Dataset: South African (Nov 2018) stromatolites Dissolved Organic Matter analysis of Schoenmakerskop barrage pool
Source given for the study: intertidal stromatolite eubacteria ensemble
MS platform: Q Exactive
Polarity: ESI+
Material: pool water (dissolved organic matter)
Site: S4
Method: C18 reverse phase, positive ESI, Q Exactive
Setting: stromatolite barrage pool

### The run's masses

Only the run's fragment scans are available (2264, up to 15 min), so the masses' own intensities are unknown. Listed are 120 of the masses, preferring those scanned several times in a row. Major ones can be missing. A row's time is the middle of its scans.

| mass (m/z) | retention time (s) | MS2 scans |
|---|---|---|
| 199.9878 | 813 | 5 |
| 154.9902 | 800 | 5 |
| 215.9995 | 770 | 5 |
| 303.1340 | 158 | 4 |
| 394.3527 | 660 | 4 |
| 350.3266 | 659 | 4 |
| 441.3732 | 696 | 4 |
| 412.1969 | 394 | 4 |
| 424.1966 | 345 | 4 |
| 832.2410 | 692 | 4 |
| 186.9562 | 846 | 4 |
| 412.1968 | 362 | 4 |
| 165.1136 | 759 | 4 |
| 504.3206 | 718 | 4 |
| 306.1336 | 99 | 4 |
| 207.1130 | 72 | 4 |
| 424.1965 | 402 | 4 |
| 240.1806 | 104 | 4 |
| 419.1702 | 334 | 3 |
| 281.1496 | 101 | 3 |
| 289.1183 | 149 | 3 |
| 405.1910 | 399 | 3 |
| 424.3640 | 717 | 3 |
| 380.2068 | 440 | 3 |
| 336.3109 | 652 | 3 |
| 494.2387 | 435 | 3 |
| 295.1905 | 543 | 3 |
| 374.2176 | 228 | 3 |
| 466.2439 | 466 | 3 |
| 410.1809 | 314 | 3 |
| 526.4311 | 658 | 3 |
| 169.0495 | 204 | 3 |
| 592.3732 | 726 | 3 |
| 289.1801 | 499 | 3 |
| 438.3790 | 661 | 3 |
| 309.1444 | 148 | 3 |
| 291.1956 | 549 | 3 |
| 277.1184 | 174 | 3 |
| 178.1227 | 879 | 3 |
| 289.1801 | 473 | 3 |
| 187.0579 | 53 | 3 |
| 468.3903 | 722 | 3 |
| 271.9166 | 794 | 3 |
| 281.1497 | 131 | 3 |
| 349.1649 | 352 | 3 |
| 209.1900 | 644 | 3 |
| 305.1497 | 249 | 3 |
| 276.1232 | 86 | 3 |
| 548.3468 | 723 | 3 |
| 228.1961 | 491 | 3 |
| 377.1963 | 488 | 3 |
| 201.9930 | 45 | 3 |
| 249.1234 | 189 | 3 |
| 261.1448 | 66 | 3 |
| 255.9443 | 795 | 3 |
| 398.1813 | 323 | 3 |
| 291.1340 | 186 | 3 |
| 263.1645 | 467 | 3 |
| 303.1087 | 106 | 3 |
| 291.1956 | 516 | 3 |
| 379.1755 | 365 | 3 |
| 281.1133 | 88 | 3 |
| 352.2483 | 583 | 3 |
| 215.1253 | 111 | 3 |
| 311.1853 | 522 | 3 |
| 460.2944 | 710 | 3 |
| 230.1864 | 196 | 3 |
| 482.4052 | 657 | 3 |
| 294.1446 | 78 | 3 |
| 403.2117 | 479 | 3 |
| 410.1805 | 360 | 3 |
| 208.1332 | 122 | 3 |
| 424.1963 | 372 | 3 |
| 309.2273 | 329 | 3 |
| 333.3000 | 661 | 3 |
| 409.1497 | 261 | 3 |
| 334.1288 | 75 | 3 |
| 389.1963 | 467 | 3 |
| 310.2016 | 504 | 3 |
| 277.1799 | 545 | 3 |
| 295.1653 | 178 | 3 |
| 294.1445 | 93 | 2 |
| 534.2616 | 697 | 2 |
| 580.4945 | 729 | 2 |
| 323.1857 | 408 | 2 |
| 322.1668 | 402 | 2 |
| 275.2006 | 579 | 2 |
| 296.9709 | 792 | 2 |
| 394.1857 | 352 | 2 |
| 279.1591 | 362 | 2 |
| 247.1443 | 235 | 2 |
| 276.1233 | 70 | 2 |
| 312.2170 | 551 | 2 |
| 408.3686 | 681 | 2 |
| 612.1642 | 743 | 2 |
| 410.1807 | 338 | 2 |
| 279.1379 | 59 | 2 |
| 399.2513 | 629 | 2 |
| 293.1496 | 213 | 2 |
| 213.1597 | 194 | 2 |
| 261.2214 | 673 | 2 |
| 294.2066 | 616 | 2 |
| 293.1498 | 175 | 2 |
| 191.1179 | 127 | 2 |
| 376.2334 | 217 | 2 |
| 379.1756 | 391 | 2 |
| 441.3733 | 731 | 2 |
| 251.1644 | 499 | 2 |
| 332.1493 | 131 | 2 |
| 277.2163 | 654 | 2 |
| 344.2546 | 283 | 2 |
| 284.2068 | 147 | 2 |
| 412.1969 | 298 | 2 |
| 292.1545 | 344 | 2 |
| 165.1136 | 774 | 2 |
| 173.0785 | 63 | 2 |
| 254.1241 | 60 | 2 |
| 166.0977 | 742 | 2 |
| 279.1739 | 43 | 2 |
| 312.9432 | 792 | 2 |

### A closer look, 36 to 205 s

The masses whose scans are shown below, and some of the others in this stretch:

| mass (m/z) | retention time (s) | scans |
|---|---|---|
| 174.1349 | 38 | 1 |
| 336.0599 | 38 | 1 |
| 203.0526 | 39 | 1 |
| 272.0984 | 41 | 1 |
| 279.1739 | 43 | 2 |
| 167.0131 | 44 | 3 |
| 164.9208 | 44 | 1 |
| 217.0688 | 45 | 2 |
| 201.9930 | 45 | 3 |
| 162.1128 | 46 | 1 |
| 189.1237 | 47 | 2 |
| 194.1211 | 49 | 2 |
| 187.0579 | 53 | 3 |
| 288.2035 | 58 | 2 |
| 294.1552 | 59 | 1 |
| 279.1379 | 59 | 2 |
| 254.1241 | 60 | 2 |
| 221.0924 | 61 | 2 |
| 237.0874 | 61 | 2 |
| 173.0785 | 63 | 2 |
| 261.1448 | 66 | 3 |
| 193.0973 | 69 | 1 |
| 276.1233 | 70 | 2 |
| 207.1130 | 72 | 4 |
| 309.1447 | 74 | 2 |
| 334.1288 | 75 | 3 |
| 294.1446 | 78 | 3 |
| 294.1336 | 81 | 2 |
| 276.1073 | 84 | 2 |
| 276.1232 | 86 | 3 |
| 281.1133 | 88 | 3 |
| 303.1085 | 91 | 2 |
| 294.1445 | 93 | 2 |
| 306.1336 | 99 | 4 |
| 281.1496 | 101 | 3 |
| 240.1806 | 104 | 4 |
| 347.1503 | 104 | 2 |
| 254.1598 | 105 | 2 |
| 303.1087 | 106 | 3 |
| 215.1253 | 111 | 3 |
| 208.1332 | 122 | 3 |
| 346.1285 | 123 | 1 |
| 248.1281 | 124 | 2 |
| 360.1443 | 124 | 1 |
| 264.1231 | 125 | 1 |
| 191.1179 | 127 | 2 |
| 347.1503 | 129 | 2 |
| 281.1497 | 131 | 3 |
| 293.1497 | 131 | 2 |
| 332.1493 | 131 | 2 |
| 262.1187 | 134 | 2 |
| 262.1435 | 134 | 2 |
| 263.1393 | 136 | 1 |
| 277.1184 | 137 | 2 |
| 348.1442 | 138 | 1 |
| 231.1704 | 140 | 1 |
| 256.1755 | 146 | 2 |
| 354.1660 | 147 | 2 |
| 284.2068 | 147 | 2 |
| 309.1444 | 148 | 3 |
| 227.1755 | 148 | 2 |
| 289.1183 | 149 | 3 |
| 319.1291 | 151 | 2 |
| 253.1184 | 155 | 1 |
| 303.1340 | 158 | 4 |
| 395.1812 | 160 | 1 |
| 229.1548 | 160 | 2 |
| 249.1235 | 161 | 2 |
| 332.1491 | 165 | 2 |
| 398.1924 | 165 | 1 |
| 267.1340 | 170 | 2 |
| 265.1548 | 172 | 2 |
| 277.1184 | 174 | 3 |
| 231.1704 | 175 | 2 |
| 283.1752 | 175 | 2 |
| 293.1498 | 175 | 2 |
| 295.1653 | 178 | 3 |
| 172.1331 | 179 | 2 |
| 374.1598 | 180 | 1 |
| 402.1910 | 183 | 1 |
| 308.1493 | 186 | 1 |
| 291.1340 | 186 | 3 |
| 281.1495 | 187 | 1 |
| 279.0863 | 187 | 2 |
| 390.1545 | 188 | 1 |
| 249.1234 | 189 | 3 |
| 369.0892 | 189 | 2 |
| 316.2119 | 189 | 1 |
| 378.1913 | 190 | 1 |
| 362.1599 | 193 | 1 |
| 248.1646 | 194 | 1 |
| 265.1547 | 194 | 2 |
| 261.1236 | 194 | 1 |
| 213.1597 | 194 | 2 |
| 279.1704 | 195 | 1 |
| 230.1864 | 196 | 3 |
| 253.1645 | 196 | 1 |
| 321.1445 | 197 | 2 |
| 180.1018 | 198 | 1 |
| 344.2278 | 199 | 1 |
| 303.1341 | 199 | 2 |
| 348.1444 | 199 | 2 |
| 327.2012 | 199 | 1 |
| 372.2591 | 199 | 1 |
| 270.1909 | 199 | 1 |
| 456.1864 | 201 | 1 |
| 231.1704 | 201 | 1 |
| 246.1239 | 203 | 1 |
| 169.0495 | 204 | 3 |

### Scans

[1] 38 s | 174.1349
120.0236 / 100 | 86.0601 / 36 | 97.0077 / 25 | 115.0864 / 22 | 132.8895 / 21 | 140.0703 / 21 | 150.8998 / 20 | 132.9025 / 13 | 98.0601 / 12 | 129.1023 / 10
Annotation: Composition C6H16N5O+; not identified further. This scan alone may not settle the call. Much of the strong signal is not assigned to this ion.

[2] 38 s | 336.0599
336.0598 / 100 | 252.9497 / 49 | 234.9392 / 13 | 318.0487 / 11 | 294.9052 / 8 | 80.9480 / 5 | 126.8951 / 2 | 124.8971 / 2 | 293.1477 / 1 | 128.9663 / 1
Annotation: Likely inorganic or metal-containing ion. (p = 0.80)

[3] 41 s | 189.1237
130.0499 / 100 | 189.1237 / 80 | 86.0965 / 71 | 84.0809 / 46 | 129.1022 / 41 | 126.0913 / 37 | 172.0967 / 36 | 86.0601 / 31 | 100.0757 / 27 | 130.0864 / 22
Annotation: C8H17N2O3+; most likely C8H16N2O3 as [M+H]+. No structure assigned. (p = 0.85).
Structure candidates for C8H16N2O3 [M+H]+, most likely first: N-alpha-acetyllysine, CC(=O)NC(CCCCN)C(=O)O 16%; something else 84%
Peak assignments: 189.1237: precursor; 172.0967: C8H14NO3+; 130.0864: C6H12NO2+; 130.0499: C5H8NO3+; 129.1022: C6H13N2O+; 126.0913: C7H12NO+; 100.0757: C5H10NO+; 86.0965: C5H12N+; 86.0601: C4H8NO+; 84.0809: C5H10N+

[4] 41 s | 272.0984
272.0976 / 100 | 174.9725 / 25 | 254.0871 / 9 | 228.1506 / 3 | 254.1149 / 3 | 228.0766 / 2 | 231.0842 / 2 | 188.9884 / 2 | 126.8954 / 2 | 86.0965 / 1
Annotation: Losses from the precursor: H2O to 254.0871.

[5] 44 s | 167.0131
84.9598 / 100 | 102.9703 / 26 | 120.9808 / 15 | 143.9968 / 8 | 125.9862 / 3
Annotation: Likely inorganic or metal-containing ion. (p = 0.80)

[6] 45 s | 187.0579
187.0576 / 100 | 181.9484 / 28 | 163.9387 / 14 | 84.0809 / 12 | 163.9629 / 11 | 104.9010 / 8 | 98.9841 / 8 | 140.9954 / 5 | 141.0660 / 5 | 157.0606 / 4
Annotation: Fragments with one fitting formula: 157.0606 C6H9N2O3+, 141.0660 C6H9N2O2+.

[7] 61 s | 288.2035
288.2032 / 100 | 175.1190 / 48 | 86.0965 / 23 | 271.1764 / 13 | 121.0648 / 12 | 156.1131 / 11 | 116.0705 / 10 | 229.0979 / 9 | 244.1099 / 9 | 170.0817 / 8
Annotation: C12H26N5O3+; most likely C12H25N5O3 as [M+H]+. No structure assigned. (p = 0.92).
Structure candidates for C12H25N5O3 [M+H]+, most likely first: LR dipeptide, CC(C)CC(N)C(=O)NC(CCCN=C(N)N)C(=O)O 24%; isoleucylarginine, CCC(C)C(N)C(=O)NC(CCCN=C(N)N)C(=O)O 13%; something else 63%
Peak assignments: 288.2032: precursor; 271.1764: C12H23N4O3+; 175.1190: C6H15N4O2+; 170.0817: C8H12NO3+; 156.1131: C7H14N3O+; 121.0648: C8H9O+; 116.0705: C5H10NO2+; 86.0965: C5H12N+

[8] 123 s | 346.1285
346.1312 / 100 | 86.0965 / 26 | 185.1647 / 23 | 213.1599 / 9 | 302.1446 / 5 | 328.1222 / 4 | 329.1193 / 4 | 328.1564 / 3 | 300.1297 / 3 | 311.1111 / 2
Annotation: Fragments with one fitting formula: 86.0965 C5H12N+. Possible markers: 86.0965 (leucine or isoleucine immonium).

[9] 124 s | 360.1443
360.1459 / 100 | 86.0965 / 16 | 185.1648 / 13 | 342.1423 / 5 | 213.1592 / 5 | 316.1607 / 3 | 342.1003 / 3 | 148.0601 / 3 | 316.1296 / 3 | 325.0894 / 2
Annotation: Fragments with one fitting formula: 86.0965 C5H12N+. Possible markers: 86.0965 (leucine or isoleucine immonium).

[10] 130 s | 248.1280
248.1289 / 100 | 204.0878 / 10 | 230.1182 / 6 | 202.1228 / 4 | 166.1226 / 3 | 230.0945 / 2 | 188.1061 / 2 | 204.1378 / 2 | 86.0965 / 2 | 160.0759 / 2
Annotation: Composition C14H18NO3+; not identified further. (p = 0.98).
Peak assignments: 248.1289: precursor; 230.1182: C14H16NO2+; 230.0945: C14H14O3+•; 204.1378: C13H18NO+; 202.1228: C13H16NO+; 188.1061: C12H14NO+; 166.1226: C10H16NO+; 160.0759: C10H10NO+; 86.0965: C5H12N+

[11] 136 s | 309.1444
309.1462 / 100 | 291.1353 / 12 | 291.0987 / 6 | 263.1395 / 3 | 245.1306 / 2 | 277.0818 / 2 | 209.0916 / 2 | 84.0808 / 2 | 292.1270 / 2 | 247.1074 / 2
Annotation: Tentative composition C15H21N2O5+. This scan alone may not settle the call.

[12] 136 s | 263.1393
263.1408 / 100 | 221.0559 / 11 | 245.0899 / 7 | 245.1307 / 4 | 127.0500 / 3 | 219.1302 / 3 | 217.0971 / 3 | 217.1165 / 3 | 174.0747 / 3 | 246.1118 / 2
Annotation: Losses from the precursor: NH3 to 246.1118, C2H6O to 217.0971. Fragments with one fitting formula: 127.0500 C5H7N2O2+.

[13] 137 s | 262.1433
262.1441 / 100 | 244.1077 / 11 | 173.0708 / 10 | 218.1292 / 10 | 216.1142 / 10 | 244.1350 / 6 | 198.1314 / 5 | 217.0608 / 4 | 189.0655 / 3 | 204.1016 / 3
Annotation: Tentative composition C15H20NO3+.

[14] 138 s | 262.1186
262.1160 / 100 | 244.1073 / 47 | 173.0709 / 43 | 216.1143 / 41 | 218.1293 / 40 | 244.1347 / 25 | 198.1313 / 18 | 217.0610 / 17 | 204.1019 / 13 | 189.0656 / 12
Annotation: C13H16N3O3+; most likely C13H15N3O3 as [M+H]+. No structure assigned. (p = 0.78).
Peak assignments: 262.1160: precursor; 244.1073: C13H14N3O2+; 218.1293: C12H16N3O+; 217.0610: C11H9N2O3+; 204.1019: C12H14NO2+; 189.0656: C10H9N2O2+; 173.0709: C10H9N2O+

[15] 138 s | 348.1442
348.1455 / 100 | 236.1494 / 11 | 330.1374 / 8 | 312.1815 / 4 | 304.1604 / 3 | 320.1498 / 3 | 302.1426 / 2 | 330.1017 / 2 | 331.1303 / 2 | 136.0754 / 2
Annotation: Losses from the precursor: CO to 320.1498. Fragments with one fitting formula: 136.0754 C8H10NO+.

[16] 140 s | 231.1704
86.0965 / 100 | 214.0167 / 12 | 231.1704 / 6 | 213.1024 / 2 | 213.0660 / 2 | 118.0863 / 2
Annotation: [M+H]+ of C11H22N2O3; a weak lead is H-Ile-Val-OH, CCC(C)C(N)C(=O)NC(C(=O)O)C(C)C or something close to it. (p = 0.51). Likely class: Carboxylic acids and derivatives.
Peak assignments: 231.1704: precursor; 86.0965: C5H12N+

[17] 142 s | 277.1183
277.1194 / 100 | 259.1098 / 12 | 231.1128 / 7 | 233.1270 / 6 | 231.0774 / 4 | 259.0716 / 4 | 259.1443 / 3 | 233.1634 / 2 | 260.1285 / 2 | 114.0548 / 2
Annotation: Composition C14H17N2O4+; not identified further. This scan alone may not settle the call.

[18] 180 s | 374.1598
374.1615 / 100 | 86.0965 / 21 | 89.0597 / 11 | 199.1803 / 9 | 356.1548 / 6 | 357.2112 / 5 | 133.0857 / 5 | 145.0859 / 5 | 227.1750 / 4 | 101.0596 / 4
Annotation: Tentative composition C20H24NO6+. This ion alone may not settle the call. (p = 0.59).
Peak assignments: 374.1615: precursor; 145.0859: C7H13O3+; 133.0857: C6H13O3+; 101.0596: C5H9O2+; 89.0597: C4H9O2+; 86.0965: C5H12N+

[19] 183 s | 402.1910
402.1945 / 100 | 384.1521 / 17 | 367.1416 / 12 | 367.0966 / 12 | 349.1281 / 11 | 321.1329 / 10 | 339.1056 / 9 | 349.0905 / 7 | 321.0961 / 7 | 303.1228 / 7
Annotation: No confident match or formula.

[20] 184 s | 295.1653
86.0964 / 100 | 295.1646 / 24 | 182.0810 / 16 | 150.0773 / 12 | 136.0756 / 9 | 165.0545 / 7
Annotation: [M+H]+ of C15H22N2O4; a weak lead is H-Leu-Tyr-OH, CC(C)CC(N)C(=O)NC(Cc1ccc(O)cc1)C(=O)O or something close to it. (p = 0.65). Likely class: Carboxylic acids and derivatives.
Peak assignments: 295.1646: precursor; 182.0810: C9H12NO3+; 165.0545: C9H9O3+; 136.0756: C8H10NO+; 86.0964: C5H12N+

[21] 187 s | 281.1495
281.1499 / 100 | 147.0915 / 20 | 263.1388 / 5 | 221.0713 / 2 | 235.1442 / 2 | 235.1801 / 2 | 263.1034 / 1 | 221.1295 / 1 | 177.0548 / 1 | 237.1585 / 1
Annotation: Tentative composition C14H21N2O4+. (p = 0.84).
Peak assignments: 281.1499: precursor; 263.1388: C14H19N2O3+; 235.1442: C13H19N2O2+; 177.0548: C10H9O3+; 147.0915: C9H11N2+

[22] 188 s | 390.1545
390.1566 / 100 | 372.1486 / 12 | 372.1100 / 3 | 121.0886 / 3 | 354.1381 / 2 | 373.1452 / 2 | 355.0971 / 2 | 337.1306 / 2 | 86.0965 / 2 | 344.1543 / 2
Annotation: Tentative composition C20H24NO7+.

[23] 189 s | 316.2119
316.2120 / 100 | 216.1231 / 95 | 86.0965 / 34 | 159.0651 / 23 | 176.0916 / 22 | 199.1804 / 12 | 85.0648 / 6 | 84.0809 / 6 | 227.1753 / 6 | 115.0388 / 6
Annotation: Tentatively COC(=O)CCC(=O)OCCN1C(C)(C)CC(O)CC1(C)C (C16H29NO5, [M+H]+). (p = 0.63).
Structure candidates for C16H29NO5 [M+H]+, most likely first: COC(=O)CCC(=O)OCCN1C(C)(C)CC(O)CC1(C)C 63%; C=C(CC(=O)OC)OOCCN1C(C)(C)CC(O)CC1(C)C 6%; COC(=O)CCC(=O)OCCN1C(C)(C)CCC(O)C1(C)C 3%; something else 28%
Peak assignments: 316.2120: precursor; 216.1231: C10H18NO4+; 176.0916: C7H14NO4+; 159.0651: C7H11O4+; 115.0388: C5H7O3+; 86.0965: C5H12N+; 85.0648: C5H9O+; 84.0809: C5H10N+

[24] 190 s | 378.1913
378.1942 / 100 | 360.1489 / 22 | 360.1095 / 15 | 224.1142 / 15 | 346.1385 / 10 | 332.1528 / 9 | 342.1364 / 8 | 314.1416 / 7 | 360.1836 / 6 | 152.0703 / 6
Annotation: Fragments with one fitting formula: 152.0703 C8H10NO2+.

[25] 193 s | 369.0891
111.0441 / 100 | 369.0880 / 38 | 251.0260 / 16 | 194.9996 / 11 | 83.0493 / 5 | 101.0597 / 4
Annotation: Fragments with one fitting formula: 111.0441 C6H7O2+, 83.0493 C5H7O+. Candidate ion formulas, none certain: C21H18ClO4+ 0.10.

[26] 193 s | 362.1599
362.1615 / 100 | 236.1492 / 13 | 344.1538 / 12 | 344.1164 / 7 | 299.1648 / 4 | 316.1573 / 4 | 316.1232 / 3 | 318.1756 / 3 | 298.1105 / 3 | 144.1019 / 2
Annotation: Fragments with one fitting formula: 144.1019 C7H14NO2+.

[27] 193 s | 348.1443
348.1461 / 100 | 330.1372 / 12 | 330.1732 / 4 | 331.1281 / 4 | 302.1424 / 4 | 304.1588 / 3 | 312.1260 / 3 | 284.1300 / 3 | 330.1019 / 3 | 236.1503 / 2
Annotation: Unassigned.

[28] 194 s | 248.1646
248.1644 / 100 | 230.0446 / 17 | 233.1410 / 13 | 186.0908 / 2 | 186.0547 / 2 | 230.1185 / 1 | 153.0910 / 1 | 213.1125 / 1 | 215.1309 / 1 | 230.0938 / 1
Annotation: Tentative composition C15H22NO2+.

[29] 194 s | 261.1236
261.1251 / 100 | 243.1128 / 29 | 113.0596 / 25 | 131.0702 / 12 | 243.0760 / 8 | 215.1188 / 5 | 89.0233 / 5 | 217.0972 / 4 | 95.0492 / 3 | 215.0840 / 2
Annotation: Losses from the precursor: H2O to 243.1128, CH2O2 to 215.1188. Candidate ion formulas, none certain: C14H17N2O3+ 0.96. Assuming C14H17N2O3+: fragments: 243.1128 C14H15N2O2+, 217.0972 C12H13N2O2+, 215.1188 C13H15N2O+, 131.0702 C6H11O3+, 113.0596 C6H9O2+, 95.0492 C6H7O+, 89.0233 C3H5O3+.

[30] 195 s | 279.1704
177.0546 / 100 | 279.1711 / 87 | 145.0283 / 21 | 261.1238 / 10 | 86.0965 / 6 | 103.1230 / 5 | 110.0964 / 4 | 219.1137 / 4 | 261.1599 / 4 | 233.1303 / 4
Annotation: Tentatively Feruloylcadaverine, COc1cc(C=CC(=O)NCCCCCN)ccc1O (C15H22N2O3, [M+H]+). (p = 0.63).
Structure candidates for C15H22N2O3 [M+H]+, most likely first: Feruloylcadaverine, COc1cc(C=CC(=O)NCCCCCN)ccc1O 63%; something else 37%
Peak assignments: 279.1711: precursor; 261.1599: C15H21N2O2+; 219.1137: C12H15N2O2+; 177.0546: C10H9O3+; 145.0283: C9H5O2+; 110.0964: C7H12N+; 103.1230: C5H15N2+; 86.0965: C5H12N+

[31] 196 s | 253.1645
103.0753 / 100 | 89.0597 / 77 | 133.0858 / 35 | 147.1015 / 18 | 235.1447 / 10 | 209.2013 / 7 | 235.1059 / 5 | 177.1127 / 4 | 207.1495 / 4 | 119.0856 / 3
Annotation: Likely 2,5,8,11,14-Pentaoxahexadecan-16-ol, COCCOCCOCCOCCOCCO (C11H24O6, [M+H]+). (p = 0.81).
Structure candidates for C11H24O6 [M+H]+, most likely first: 2,5,8,11,14-Pentaoxahexadecan-16-ol, COCCOCCOCCOCCOCCO 81%; something else 19%
Peak assignments: 177.1127: C8H17O4+; 147.1015: C7H15O3+ (*CCOCCOCCOC); 133.0858: C6H13O3+; 103.0753: C5H11O2+ (*CCOCCOC); 89.0597: C4H9O2+

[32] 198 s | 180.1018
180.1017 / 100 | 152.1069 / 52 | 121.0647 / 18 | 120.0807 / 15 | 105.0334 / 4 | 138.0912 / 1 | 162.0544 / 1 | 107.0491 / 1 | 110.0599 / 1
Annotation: Tentatively fusaric acid, CCCCc1ccc(C(=O)O)nc1 (C10H13NO2, [M+H]+). (p = 0.63).
Structure candidates for C10H13NO2 [M+H]+, most likely first: fusaric acid, CCCCc1ccc(C(=O)O)nc1 63%; something else 37%
Peak assignments: 180.1017: precursor; 152.1069: C9H14NO+; 121.0647: C8H9O+; 120.0807: C8H10N+; 105.0334: C7H5O+

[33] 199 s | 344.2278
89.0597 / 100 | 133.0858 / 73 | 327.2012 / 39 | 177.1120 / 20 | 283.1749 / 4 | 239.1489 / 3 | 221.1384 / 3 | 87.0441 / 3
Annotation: Likely heptaethylene glycol, OCCOCCOCCOCCOCCOCCOCCO (C14H30O8, [M+NH4]+). (p = 0.80).
Structure candidates for C14H30O8 [M+NH4]+, most likely first: heptaethylene glycol, OCCOCCOCCOCCOCCOCCOCCO 80%; something else 20%
Peak assignments: 327.2012: C14H31O8+; 283.1749: C12H27O7+ (*OCCOCCOCCOCCOCCOCCO); 177.1120: C8H17O4+ (*CCOCCOCCOCCO); 133.0858: C6H13O3+ (*CCOCCOCCO); 89.0597: C4H9O2+ (*CCOCCO)

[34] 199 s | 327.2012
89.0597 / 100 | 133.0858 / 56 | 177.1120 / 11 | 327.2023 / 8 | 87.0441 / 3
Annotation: Comes out with scan 33, and together they fit one molecule, C14H30O8, as [M+NH4]+ there and [M+H]+ here. So this ion is probably C14H31O8+.
Peak assignments: 327.2023: precursor; 177.1120: C8H17O4+; 133.0858: C6H13O3+; 89.0597: C4H9O2+

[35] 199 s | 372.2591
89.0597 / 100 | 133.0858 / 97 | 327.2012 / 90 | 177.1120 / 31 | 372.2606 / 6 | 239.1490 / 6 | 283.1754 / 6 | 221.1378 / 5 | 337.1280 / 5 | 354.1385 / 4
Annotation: C16H38NO8+; most likely C16H34O8 as [M+NH4]+. No structure assigned. (p = 0.96). Likely class: Organooxygen compounds.
Structure candidates for C16H34O8 [M+NH4]+, most likely first: CCOCCOCCOCCOCCOCCOCCOCCO 20%; something else 80%
Peak assignments: 372.2606: precursor; 327.2012: C14H31O8+; 283.1754: C12H27O7+; 239.1490: C10H23O6+; 177.1120: C8H17O4+; 133.0858: C6H13O3+; 89.0597: C4H9O2+

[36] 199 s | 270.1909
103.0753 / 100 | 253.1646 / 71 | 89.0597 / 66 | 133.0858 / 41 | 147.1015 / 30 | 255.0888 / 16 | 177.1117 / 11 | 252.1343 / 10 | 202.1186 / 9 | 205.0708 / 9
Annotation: Elutes with scan 31, and together they fit one molecule, C11H24O6, as [M+H]+ there and [M+NH4]+ here. Best structure, with high confidence: 2,5,8,11,14-Pentaoxahexadecan-16-ol, COCCOCCOCCOCCOCCO (C11H24O6, [M+NH4]+). (p = 0.92).
Structure candidates for C11H24O6 [M+NH4]+, most likely first: 2,5,8,11,14-Pentaoxahexadecan-16-ol, COCCOCCOCCOCCOCCO 92%; something else 8%
Peak assignments: 253.1646: C11H25O6+; 177.1117: C8H17O4+; 147.1015: C7H15O3+ (*CCOCCOCCOC); 133.0858: C6H13O3+; 103.0753: C5H11O2+ (*CCOCCOC); 89.0597: C4H9O2+

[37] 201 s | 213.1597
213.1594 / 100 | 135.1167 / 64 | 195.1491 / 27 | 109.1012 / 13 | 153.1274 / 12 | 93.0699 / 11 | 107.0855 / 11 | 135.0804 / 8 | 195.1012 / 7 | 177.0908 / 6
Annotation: Composition C11H21N2O2+; not identified further. (p = 0.99).
Peak assignments: 213.1594: precursor; 195.1491: C11H19N2O+; 153.1274: C10H17O+; 135.1167: C10H15+; 135.0804: C9H11O+; 109.1012: C8H13+; 107.0855: C8H11+; 93.0699: C7H9+

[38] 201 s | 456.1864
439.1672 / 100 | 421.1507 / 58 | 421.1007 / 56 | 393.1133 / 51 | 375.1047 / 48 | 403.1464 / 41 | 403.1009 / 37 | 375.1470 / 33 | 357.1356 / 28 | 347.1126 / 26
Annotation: Tentative composition C21H30NO10+. (p = 0.78).
Peak assignments: 421.1507: C21H25O9+; 403.1464: C17H25NO10+•; 347.1126: C18H19O7+

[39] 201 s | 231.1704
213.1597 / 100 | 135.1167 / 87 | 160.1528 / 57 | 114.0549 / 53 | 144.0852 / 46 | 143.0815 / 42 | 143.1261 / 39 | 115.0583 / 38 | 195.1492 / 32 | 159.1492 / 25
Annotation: C11H23N2O3+; most likely C11H22N2O3 as [M+H]+. No structure assigned. (p = 0.81).
Peak assignments: 213.1597: C11H21N2O2+; 195.1492: C11H19N2O+; 159.1492: C8H19N2O+; 143.0815: C6H11N2O2+; 135.1167: C10H15+; 114.0549: C5H8NO2+

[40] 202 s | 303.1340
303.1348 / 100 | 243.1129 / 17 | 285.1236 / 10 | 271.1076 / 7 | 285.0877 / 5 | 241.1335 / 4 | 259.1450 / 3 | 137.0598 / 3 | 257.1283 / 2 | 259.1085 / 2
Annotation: Composition C16H19N2O4+; not identified further. (p = 0.99).
Peak assignments: 303.1348: precursor; 285.1236: C16H17N2O3+; 271.1076: C15H15N2O3+; 259.1450: C15H19N2O2+; 259.1085: C14H15N2O3+; 257.1283: C15H17N2O2+; 243.1129: C14H15N2O2+; 241.1335: C15H17N2O+; 137.0598: C8H9O2+

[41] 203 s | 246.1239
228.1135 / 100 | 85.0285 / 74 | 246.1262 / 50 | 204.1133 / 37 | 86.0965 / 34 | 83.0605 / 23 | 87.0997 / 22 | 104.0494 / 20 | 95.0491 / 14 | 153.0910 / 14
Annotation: 4-Acetamidoantipyrine, CC(=O)Nc1c(C)n(C)n(-c2ccccc2)c1=O or a close isomer (C13H15N3O2, [M+H]+). (p = 0.90).
Structure candidates for C13H15N3O2 [M+H]+, most likely first: 4-Acetamidoantipyrine, CC(=O)Nc1c(C)n(C)n(-c2ccccc2)c1=O 31%; something else 69%
Peak assignments: 246.1262: precursor; 228.1135: C13H14N3O+; 204.1133: C11H14N3O+; 153.0910: C9H13O2+; 104.0494: C7H6N+; 95.0491: C6H7O+; 86.0965: C5H12N+; 85.0285: C4H5O2+; 83.0605: C4H7N2+

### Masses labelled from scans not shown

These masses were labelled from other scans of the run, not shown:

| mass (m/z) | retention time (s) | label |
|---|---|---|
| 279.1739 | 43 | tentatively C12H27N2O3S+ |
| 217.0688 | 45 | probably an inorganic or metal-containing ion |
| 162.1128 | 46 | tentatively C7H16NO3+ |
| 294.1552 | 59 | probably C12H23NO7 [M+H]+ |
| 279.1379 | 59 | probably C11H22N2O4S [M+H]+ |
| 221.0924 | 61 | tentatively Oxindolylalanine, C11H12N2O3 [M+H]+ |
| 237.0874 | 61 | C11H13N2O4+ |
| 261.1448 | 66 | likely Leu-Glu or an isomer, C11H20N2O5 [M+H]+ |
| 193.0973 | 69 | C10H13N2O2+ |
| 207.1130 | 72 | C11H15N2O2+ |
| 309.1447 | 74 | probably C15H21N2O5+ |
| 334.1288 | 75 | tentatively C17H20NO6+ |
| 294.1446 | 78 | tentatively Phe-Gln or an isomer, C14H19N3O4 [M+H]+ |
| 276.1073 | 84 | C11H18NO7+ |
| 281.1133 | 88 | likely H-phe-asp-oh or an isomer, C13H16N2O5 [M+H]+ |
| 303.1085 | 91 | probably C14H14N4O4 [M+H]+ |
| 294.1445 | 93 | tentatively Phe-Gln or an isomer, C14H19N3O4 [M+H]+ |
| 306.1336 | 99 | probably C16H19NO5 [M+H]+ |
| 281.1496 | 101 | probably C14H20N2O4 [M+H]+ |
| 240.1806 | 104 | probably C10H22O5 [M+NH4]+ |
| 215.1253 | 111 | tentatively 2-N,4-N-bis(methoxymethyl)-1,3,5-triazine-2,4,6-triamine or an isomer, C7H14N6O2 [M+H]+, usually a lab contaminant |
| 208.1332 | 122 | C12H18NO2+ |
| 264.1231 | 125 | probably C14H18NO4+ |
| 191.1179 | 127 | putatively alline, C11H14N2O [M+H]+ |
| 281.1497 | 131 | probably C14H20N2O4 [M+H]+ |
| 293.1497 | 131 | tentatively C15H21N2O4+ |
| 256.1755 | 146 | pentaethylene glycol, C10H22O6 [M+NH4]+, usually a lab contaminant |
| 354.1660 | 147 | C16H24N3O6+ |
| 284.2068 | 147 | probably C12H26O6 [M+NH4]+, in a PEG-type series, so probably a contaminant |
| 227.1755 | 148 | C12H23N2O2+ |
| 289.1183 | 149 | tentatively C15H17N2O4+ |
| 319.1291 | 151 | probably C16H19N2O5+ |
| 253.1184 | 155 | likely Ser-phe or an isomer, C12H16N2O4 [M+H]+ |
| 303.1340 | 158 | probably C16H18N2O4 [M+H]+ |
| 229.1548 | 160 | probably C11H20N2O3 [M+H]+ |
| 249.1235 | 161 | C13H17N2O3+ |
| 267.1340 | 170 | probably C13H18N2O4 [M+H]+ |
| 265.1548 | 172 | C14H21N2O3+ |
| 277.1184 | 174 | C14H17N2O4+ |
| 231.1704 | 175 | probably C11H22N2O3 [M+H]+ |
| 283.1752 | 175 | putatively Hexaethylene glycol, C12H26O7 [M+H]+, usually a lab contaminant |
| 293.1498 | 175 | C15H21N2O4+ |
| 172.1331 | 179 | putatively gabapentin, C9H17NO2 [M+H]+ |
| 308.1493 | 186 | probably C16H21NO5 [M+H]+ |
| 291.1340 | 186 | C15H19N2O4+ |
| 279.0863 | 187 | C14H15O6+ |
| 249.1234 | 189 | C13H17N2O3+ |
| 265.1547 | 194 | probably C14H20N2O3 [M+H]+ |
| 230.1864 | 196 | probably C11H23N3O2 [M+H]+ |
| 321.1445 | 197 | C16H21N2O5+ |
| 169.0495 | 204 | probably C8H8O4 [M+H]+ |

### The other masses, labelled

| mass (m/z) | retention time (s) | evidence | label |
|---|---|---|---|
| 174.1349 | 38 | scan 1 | probably C6H16N5O+ (the spectrum may be mixed) |
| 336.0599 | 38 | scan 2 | probably an inorganic or metal-containing ion |
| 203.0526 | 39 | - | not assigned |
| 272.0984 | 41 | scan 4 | not assigned |
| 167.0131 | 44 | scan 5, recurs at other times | probably an inorganic or metal-containing ion (perhaps background, or a peak's tail) |
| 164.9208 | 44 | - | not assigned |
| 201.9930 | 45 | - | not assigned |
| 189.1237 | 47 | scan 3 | probably C8H16N2O3 [M+H]+ |
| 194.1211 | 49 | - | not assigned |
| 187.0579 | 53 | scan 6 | not assigned |
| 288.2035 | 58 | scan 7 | probably C12H25N5O3 [M+H]+ |
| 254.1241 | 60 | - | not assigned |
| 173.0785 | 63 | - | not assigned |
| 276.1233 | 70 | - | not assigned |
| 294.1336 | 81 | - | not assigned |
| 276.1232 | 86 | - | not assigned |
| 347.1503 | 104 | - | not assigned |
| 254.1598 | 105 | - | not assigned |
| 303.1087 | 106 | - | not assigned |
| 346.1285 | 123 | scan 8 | not assigned |
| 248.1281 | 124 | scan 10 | C14H18NO3+ |
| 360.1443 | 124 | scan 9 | not assigned |
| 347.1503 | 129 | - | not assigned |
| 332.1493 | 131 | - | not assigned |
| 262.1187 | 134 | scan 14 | probably C13H15N3O3 [M+H]+ |
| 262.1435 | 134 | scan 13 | tentatively C15H20NO3+ |
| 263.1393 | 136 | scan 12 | not assigned |
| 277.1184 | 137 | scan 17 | probably C14H17N2O4+ |
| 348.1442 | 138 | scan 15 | not assigned |
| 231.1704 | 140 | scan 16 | tentatively H-Ile-Val-OH or an isomer, C11H22N2O3 [M+H]+ |
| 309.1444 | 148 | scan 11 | tentatively C15H21N2O5+ |
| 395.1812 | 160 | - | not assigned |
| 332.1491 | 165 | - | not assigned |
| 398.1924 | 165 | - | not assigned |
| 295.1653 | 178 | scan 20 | tentatively H-Leu-Tyr-OH or an isomer, C15H22N2O4 [M+H]+ |
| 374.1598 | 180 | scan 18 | tentatively C20H24NO6+ |
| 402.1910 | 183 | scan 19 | not assigned |
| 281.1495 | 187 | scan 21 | tentatively C14H21N2O4+ |
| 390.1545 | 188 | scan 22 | tentatively C20H24NO7+ |
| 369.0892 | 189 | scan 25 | not assigned |
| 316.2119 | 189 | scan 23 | tentatively COC(=O)CCC(=O)OCCN1C(C)(C)CC(O)CC1(C)C, C16H29NO5 [M+H]+, usually a lab contaminant |
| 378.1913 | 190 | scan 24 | not assigned |
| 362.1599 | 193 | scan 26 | not assigned |
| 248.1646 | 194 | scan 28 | tentatively C15H22NO2+ |
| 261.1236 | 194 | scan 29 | not assigned |
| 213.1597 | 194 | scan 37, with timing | probably [M+H-NH3]+ of the molecule that gives 230.1864 (C11H23N3O2) |
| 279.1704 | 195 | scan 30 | tentatively Feruloylcadaverine, C15H22N2O3 [M+H]+ |
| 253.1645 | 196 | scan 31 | likely 2,5,8,11,14-Pentaoxahexadecan-16-ol, C11H24O6 [M+H]+, usually a lab contaminant |
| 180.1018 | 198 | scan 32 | tentatively fusaric acid, C10H13NO2 [M+H]+ |
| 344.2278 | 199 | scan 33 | likely heptaethylene glycol, C14H30O8 [M+NH4]+, usually a lab contaminant |
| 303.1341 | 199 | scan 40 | C16H19N2O4+ |
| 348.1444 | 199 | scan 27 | not assigned |
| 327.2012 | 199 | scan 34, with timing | probably [M+H]+ of the molecule that gives 344.2278 (likely heptaethylene glycol), usually a lab contaminant |
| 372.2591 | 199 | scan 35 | probably C16H34O8 [M+NH4]+, in a PEG-type series, so probably a contaminant |
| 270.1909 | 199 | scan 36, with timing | probably [M+NH4]+ of the molecule that gives 253.1645 (likely 2,5,8,11,14-Pentaoxahexadecan-16-ol), usually a lab contaminant |
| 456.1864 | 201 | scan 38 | tentatively C21H30NO10+ |
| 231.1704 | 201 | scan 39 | probably C11H22N2O3 [M+H]+ |
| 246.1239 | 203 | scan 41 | 4-Acetamidoantipyrine or an isomer, C13H15N3O2 [M+H]+ |

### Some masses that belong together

- At 196 s, 2 masses probably come from one molecule, C11H23N3O2: 230.1864 [M+H]+ and 213.1597 [M+H-NH3]+.
- At 196 s, 2 masses probably come from one molecule, likely 2,5,8,11,14-Pentaoxahexadecan-16-ol (C11H24O6), usually a lab contaminant: 253.1645 [M+H]+ and 270.1909 [M+NH4]+.
- At 199 s, 2 masses probably come from one molecule, likely heptaethylene glycol (C14H30O8), usually a lab contaminant: 344.2278 [M+NH4]+ and 327.2012 [M+H]+.